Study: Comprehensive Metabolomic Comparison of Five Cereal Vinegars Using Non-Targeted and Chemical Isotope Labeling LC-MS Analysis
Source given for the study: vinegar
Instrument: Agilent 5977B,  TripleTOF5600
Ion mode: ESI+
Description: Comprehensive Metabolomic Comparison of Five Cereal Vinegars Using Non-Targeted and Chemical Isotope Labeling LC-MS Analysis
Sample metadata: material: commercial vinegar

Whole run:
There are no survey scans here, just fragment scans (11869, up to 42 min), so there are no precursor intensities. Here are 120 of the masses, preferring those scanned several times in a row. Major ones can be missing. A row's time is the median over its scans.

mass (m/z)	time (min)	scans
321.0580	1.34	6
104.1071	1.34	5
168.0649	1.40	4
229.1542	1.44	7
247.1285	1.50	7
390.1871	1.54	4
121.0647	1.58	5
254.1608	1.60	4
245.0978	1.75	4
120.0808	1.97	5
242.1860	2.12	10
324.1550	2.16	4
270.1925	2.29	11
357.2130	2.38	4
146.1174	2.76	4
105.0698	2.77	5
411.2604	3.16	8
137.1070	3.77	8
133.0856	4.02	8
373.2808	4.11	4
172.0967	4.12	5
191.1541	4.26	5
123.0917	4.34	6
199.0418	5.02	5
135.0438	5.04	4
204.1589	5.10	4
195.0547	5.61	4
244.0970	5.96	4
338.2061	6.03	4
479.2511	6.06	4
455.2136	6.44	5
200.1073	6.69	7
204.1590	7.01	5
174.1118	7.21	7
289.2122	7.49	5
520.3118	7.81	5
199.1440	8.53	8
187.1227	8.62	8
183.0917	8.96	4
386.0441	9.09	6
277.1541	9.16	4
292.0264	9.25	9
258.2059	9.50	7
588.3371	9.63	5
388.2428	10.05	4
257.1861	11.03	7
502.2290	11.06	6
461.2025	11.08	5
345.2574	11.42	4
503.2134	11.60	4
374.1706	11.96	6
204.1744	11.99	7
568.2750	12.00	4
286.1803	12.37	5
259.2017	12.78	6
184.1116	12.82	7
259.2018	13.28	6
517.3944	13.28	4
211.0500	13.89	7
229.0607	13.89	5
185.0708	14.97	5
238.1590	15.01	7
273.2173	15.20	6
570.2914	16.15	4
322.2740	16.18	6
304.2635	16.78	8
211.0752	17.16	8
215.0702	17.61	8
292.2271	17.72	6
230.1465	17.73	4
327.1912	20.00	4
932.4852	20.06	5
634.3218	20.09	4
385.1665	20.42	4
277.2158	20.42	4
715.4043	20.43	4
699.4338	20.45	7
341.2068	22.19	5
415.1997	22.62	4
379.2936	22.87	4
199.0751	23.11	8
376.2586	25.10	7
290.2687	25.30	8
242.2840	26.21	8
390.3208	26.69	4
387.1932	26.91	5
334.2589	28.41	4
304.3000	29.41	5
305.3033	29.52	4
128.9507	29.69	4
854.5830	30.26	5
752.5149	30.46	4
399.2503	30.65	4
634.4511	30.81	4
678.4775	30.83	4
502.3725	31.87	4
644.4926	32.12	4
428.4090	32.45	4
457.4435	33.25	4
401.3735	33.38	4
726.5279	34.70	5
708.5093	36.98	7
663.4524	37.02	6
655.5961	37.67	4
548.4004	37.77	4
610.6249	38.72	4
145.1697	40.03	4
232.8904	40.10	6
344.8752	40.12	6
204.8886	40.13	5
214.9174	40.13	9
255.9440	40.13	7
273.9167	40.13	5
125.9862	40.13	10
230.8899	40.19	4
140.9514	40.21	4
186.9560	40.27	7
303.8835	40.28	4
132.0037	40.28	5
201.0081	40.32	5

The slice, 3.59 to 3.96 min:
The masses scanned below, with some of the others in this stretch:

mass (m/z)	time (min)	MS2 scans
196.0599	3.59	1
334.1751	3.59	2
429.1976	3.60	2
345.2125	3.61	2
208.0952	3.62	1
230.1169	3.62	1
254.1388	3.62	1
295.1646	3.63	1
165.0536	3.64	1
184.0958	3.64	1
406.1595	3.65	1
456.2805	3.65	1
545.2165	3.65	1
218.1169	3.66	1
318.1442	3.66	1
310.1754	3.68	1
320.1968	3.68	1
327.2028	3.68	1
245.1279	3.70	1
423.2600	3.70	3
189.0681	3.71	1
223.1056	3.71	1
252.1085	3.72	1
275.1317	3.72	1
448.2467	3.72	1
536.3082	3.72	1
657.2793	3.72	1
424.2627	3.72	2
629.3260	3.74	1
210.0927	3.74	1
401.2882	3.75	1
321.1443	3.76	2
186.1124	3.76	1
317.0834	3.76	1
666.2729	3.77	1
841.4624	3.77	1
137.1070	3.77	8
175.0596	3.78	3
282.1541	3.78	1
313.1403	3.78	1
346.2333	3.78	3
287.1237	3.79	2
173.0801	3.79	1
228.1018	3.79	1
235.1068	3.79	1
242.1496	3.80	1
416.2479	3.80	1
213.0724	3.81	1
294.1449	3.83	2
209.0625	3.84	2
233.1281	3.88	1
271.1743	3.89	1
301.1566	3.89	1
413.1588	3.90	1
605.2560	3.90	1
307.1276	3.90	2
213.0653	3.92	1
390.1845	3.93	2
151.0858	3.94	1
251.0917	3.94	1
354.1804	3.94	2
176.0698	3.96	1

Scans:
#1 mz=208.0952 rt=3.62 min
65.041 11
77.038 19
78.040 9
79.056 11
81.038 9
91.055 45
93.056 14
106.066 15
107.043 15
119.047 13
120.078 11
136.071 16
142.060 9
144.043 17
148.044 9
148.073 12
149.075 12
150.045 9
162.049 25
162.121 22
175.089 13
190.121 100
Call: Ion formula probably C11H14NO3+. The call may need more than this one scan. Some main peaks are unassigned, so the spectrum may be mixed.

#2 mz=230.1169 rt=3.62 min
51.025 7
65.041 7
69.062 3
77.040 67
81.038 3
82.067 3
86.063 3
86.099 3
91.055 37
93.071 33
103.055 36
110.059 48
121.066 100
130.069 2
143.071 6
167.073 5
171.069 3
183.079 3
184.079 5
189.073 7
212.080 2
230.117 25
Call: Composition C14H16NO2+; not identified further. Confidence 0.98.
Fragment ions:
- 230.117 C14H16NO2+ precursor
- 121.066 C8H9O+
- 110.059 C6H8NO+
- 103.055 C8H7+
- 93.071 C7H9+
- 91.055 C7H7+

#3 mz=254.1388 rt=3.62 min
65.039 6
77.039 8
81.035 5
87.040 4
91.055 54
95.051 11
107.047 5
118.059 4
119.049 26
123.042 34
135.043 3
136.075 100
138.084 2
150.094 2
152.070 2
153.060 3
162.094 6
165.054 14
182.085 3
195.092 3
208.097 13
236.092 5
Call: C13H20NO4+; most likely C13H19NO4 as [M+H]+. No structure assigned. Confidence 0.78. Class: Carboxylic acids and derivatives.
Fragment ions:
- 208.097 C11H14NO3+ (C2H6O lost)
- 165.054 C9H9O3+ (C4H11NO lost)
- 136.075 C8H10NO+
- 119.049 C8H7O+
- 91.055 C7H7+
- 77.039 C6H5+
- 65.039 C5H5+

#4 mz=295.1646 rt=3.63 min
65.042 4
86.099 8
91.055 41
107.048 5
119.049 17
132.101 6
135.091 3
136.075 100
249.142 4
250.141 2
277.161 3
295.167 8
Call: H-Tyr-Leu-OH, CC(C)CC(NC(=O)C(N)Cc1ccc(O)cc1)C(=O)O or a close isomer (C15H22N2O4, [M+H]+). Confidence 0.92. Class: Carboxylic acids and derivatives.
Fragment ions:
- 295.167 C15H23N2O4+ precursor
- 136.075 C8H10NO+
- 132.101 C6H14NO2+
- 119.049 C8H7O+
- 107.048 C7H7O+
- 91.055 C7H7+
Ranked candidates for C15H22N2O4 [M+H]+:
- H-Tyr-Leu-OH, CC(C)CC(NC(=O)C(N)Cc1ccc(O)cc1)C(=O)O (20%)
- H-Tyr-Ile-OH, CCC(C)C(NC(=O)C(N)Cc1ccc(O)cc1)C(=O)O (9%)
- other (71%)

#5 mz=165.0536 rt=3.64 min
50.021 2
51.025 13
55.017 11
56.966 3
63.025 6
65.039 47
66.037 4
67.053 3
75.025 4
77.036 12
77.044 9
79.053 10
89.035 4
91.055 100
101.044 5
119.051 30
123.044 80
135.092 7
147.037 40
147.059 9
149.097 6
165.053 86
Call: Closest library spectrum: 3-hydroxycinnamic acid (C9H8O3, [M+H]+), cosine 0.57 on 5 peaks; too weak to name it. Ranked ion formulas (unconfirmed): C9H9O3+ 0.91. Assuming C9H9O3+: fragment formulas: 123.044 C7H7O2+, 91.055 C7H7+, 79.053 C6H7+, 65.039 C5H5+, 55.017 C3H3O+. Precursor loses C2H2O to 123.044, C3H2O3 to 79.053.

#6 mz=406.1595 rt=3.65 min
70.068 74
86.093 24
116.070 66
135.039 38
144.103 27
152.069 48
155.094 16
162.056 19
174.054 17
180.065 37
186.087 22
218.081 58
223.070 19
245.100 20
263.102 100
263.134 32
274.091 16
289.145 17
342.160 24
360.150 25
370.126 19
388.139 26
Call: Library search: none. No formula scored well. By mass alone: 116.070 C5H10NO2+.

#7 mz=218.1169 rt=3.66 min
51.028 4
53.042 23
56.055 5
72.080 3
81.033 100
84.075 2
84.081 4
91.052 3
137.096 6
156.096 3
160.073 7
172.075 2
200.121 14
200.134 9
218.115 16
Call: Composition C13H16NO2+; not identified further. Confidence 0.98.
Fragment ions:
- 218.115 C13H16NO2+ precursor
- 137.096 C9H13O+ (C4H3NO lost)
- 81.033 C5H5O+

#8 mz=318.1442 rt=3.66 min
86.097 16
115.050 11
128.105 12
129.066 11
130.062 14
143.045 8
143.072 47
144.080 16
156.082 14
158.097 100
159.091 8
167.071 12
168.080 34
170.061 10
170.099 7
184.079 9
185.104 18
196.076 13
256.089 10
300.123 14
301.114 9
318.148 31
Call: C16H20N3O4+; most likely C16H19N3O4 as [M+H]+. No structure assigned. Confidence 0.94. Class: Harmala alkaloids.
Fragment ions:
- 318.148 C16H20N3O4+ precursor
- 196.076 C13H10NO+
- 170.061 C11H8NO+
- 168.080 C12H10N+
- 167.071 C9H11O3+
- 159.091 C10H11N2+
- 158.097 C11H12N+
- 143.045 C5H7N2O3+
- 130.062 C4H8N3O2+
- 129.066 C5H9N2O2+
- 115.050 C4H7N2O2+
- 86.097 C5H12N+
Ranked candidates for C16H19N3O4 [M+H]+:
- CC1NC(C(=O)NC(CO)C(=O)O)Cc2c1[nH]c1ccccc21 (in silico) (19%)
- other (81%)

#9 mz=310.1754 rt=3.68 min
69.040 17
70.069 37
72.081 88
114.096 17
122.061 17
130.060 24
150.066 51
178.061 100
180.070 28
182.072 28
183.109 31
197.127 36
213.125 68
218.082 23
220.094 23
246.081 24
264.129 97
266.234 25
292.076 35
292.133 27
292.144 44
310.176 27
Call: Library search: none. No formula scored well. By mass alone: 122.061 C7H8NO+, 72.081 C4H10N+.

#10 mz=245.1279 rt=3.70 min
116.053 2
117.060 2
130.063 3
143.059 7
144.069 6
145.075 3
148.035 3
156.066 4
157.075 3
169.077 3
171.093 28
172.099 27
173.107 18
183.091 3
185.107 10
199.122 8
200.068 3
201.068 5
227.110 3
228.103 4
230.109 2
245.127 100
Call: Composition C14H17N2O2+; not identified further. Confidence 1.00.
Fragment ions:
- 245.127 C14H17N2O2+ precursor
- 228.103 C14H14NO2+ (NH3 lost)
- 199.122 C13H15N2+ (CH2O2 lost)
- 185.107 C12H13N2+ (C2H4O2 lost)
- 183.091 C12H11N2+ (C2H6O2 lost)
- 173.107 C11H13N2+ (C3H4O2 lost)
- 171.093 C11H11N2+ (C3H6O2 lost)
- 169.077 C11H9N2+ (C3H8O2 lost)
- 157.075 C10H9N2+ (C4H8O2 lost)
- 145.075 C9H9N2+
- 143.059 C9H7N2+

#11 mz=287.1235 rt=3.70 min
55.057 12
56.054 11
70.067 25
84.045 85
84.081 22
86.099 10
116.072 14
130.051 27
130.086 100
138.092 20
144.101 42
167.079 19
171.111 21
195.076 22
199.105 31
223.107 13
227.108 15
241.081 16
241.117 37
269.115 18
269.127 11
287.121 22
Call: C12H19N2O6+; most likely C12H18N2O6 as [M+H]+. No structure assigned. Confidence 0.83. Class: Carboxylic acids and derivatives.
Fragment ions:
- 287.121 C12H19N2O6+ precursor
- 269.115 C12H17N2O5+ (H2O lost)
- 241.117 C11H17N2O4+ (CH2O2 lost)
- 241.081 C10H13N2O5+ (C2H6O lost)
- 223.107 C11H15N2O3+ (CH2O2 + H2O lost)
- 195.076 C9H11N2O3+ (C3H8O3 lost)
- 144.101 C7H14NO2+
- 138.092 C8H12NO+
- 130.086 C6H12NO2+
- 130.051 C5H8NO3+
- 116.072 C5H10NO2+
- 84.081 C5H10N+
- 84.045 C4H6NO+

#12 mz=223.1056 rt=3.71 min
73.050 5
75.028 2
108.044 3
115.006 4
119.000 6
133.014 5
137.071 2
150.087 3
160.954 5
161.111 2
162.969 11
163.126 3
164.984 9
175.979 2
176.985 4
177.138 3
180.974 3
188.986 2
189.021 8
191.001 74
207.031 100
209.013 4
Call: Reads as siloxane background ion. Confidence 0.95.

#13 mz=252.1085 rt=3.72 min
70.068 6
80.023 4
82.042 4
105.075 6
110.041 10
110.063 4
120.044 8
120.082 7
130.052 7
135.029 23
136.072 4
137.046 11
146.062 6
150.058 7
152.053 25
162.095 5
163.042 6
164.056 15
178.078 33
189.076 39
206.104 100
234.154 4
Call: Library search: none. No formula scored well. Precursor loses CH2O2 to 206.104. By mass alone: 120.082 C8H10N+.

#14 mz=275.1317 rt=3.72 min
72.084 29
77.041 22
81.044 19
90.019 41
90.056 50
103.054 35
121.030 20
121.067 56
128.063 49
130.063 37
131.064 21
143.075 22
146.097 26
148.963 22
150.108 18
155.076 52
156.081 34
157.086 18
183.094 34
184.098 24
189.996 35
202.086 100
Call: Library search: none. No formula scored well. By mass alone: 156.081 C11H10N+, 146.097 C10H12N+, 103.054 C8H7+, 90.056 C3H8NO2+.

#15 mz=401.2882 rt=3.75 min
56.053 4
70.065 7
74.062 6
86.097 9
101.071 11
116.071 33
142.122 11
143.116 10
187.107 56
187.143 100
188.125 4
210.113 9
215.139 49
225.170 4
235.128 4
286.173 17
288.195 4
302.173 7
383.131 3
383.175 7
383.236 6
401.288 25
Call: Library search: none. No formula scored well. By mass alone: 116.071 C5H10NO2+, 101.071 C4H9N2O+, 86.097 C5H12N+, 70.065 C4H8N+.

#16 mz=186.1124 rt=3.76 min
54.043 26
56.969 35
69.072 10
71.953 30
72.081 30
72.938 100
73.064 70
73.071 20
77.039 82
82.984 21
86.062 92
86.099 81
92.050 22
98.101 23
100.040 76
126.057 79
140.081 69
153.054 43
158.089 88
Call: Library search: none. No formula scored well. By mass alone: 100.040 C4H6NO2+, 72.081 C4H10N+.

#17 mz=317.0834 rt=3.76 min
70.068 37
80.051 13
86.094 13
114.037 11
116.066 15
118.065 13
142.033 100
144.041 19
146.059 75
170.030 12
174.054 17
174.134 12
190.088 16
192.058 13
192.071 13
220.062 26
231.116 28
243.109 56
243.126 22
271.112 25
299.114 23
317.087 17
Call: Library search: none. No formula scored well. By mass alone: 80.051 C5H6N+.

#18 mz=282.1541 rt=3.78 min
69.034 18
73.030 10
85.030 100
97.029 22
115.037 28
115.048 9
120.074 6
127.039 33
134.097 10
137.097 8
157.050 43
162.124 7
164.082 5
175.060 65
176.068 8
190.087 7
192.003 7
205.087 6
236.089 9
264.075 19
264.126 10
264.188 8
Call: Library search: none. No formula scored well. By mass alone: 137.097 C9H13O+, 134.097 C9H12N+, 97.029 C5H5O2+.

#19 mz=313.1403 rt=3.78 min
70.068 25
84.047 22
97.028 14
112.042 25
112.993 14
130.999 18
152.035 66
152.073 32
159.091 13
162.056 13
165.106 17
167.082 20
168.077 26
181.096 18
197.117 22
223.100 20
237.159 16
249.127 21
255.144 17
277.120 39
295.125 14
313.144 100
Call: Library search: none. No formula scored well. Precursor loses 2 H2O to 277.120, C6H10O4 to 167.082.

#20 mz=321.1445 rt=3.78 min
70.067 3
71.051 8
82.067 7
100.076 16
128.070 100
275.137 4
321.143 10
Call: C16H21N2O5+; most likely C16H20N2O5 as [M+H]+. No structure assigned. Confidence 0.99. Class: Carboxylic acids and derivatives.
Fragment ions:
- 321.143 C16H21N2O5+ precursor
- 275.137 C15H19N2O3+ (CH2O2 lost)
- 128.070 C6H10NO2+
- 100.076 C5H10NO+
Ranked candidates for C16H20N2O5 [M+H]+:
- O=C(CN1CCCC1C(=O)O)NC(Cc1ccccc1)C(=O)O (in silico) (19%)
- other (81%)

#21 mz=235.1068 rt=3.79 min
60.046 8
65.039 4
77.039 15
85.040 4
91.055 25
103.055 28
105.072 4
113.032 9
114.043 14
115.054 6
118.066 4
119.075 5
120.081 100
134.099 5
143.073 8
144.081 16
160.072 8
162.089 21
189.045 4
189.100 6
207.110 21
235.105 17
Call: C12H15N2O3+; most likely C12H14N2O3 as [M+H]+. No structure assigned. Confidence 0.94. Class: Carboxylic acids and derivatives.
Fragment ions:
- 235.105 C12H15N2O3+ precursor
- 144.081 C10H10N+ (C2H5NO3 lost)
- 120.081 C8H10N+
- 118.066 C8H8N+
- 115.054 C9H7+
- 103.055 C8H7+
- 91.055 C7H7+
- 85.040 C3H5N2O+
- 77.039 C6H5+
- 65.039 C5H5+
Ranked candidates for C12H14N2O3 [M+H]+:
- CYCLO(-PHE-SER), O=C1NC(Cc2ccccc2)C(=O)NC1CO (24%)
- 6-benzyl-3-hydroxy-3-methylpiperazine-2,5-dione, CC1(O)NC(=O)C(Cc2ccccc2)NC1=O (6%)
- NC(CO)C1=NC(Cc2ccccc2)C(=O)O1 (in silico) (3%)
- other (67%)

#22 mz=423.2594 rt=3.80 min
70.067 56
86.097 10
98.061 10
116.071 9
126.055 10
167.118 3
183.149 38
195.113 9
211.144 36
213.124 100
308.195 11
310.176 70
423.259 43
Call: C21H35N4O5+; most likely C21H34N4O5 as [M+H]+. No structure assigned. Confidence 0.98.
Fragment ions:
- 423.259 C21H35N4O5+ precursor
- 310.176 C15H24N3O4+
- 308.195 C16H26N3O3+
- 213.124 C10H17N2O3+
- 211.144 C11H19N2O2+
- 195.113 C10H15N2O2+
- 183.149 C10H19N2O+
- 126.055 C6H8NO2+
- 116.071 C5H10NO2+
- 98.061 C5H8NO+
- 86.097 C5H12N+
Ranked candidates for C21H34N4O5 [M+H]+:
- CC(C)CC(N)C(=O)N1CCCC1C(=O)N1CCCC1C(=O)N1CCCC1C(=O)O (in silico) (12%)
- CCC(C)C(N)C(=O)N1CCCC1C(=O)N1CCCC1C(=O)N1CCCC1C(=O)O (in silico) (9%)
- other (79%)

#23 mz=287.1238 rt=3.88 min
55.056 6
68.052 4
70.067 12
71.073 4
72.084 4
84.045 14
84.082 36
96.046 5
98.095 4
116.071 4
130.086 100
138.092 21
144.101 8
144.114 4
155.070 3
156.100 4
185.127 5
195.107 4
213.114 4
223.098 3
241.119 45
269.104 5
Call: C12H19N2O6+; most likely C12H18N2O6 as [M+H]+. No structure assigned. Confidence 0.73.
Fragment ions:
- 241.119 C11H17N2O4+ (CH2O2 lost)
- 213.114 C11H17O4+ (CH2N2O2 lost)
- 138.092 C8H12NO+
- 130.086 C6H12NO2+
- 84.045 C4H6NO+

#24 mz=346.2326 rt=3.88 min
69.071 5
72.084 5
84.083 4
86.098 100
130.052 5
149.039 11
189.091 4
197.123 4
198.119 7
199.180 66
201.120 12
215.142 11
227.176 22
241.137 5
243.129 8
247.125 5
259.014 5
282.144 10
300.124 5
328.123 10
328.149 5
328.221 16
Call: Ion formula probably C16H32N3O5+. Confidence 0.76.
Fragment ions:
- 328.221 C16H30N3O4+ (H2O lost)
- 227.176 C12H23N2O2+
- 199.180 C11H23N2O+
- 189.091 C12H13O2+
- 86.098 C5H12N+

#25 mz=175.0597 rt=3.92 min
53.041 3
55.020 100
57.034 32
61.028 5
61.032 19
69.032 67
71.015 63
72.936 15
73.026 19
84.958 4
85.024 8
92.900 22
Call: Ion formula probably C7H11O5+. The call may need more than this one scan. Some main peaks are unassigned, so the spectrum may be mixed.

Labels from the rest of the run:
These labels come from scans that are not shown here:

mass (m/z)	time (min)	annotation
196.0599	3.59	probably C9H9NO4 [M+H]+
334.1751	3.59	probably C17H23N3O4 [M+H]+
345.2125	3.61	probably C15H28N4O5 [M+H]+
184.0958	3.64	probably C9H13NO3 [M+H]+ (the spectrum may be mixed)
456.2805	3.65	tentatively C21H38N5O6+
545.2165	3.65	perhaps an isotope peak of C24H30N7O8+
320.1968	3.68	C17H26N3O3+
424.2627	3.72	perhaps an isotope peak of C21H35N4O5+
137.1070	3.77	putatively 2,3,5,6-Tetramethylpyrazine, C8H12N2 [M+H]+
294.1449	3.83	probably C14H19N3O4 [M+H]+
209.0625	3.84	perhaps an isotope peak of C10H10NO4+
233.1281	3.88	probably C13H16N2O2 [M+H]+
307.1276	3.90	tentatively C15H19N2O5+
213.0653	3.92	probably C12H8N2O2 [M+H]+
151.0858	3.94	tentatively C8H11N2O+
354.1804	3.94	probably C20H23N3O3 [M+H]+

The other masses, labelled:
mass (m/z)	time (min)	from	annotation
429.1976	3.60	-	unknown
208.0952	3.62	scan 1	tentatively C11H14NO3+ (the spectrum may be mixed)
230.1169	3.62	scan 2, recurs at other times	C14H16NO2+ (perhaps background, or a peak's tail)
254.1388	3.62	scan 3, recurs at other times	probably C13H19NO4 [M+H]+ (perhaps background, or a peak's tail)
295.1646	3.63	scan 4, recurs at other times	H-Tyr-Leu-OH or an isomer, C15H22N2O4 [M+H]+ (perhaps background, or a peak's tail)
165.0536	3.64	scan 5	unknown
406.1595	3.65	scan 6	unknown
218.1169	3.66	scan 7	C13H16NO2+
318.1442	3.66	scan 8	probably C16H19N3O4 [M+H]+
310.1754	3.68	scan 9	unknown
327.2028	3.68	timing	probably [M+H-H2O]+ of the molecule that gives 345.2125 (C15H28N4O5)
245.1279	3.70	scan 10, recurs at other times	C14H17N2O2+ (perhaps background, or a peak's tail)
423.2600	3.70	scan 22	probably C21H34N4O5 [M+H]+
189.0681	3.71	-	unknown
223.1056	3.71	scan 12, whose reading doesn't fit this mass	unknown
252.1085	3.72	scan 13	unknown
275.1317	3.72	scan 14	unknown
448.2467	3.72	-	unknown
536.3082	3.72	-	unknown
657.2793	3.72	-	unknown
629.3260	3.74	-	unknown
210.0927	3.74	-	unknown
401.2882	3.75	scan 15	unknown
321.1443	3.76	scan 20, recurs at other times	probably C16H20N2O5 [M+H]+ (perhaps background, or a peak's tail)
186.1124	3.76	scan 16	unknown
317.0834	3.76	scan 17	unknown
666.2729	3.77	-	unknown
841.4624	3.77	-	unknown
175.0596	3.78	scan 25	tentatively C7H11O5+ (the spectrum may be mixed)
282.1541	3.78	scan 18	unknown
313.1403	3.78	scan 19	unknown
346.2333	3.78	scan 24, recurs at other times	tentatively C16H32N3O5+ (perhaps background, or a peak's tail)
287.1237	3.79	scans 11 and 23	probably C12H18N2O6 [M+H]+
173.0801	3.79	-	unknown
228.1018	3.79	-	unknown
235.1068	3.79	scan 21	probably C12H14N2O3 [M+H]+
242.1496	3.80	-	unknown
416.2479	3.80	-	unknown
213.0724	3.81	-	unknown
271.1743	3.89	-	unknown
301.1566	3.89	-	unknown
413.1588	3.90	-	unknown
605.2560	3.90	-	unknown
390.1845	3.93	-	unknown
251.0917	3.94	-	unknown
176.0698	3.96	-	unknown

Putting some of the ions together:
- At 3.61 min, 2 masses probably come from one molecule, C15H28N4O5: 345.2125 [M+H]+ and 327.2028 [M+H-H2O]+.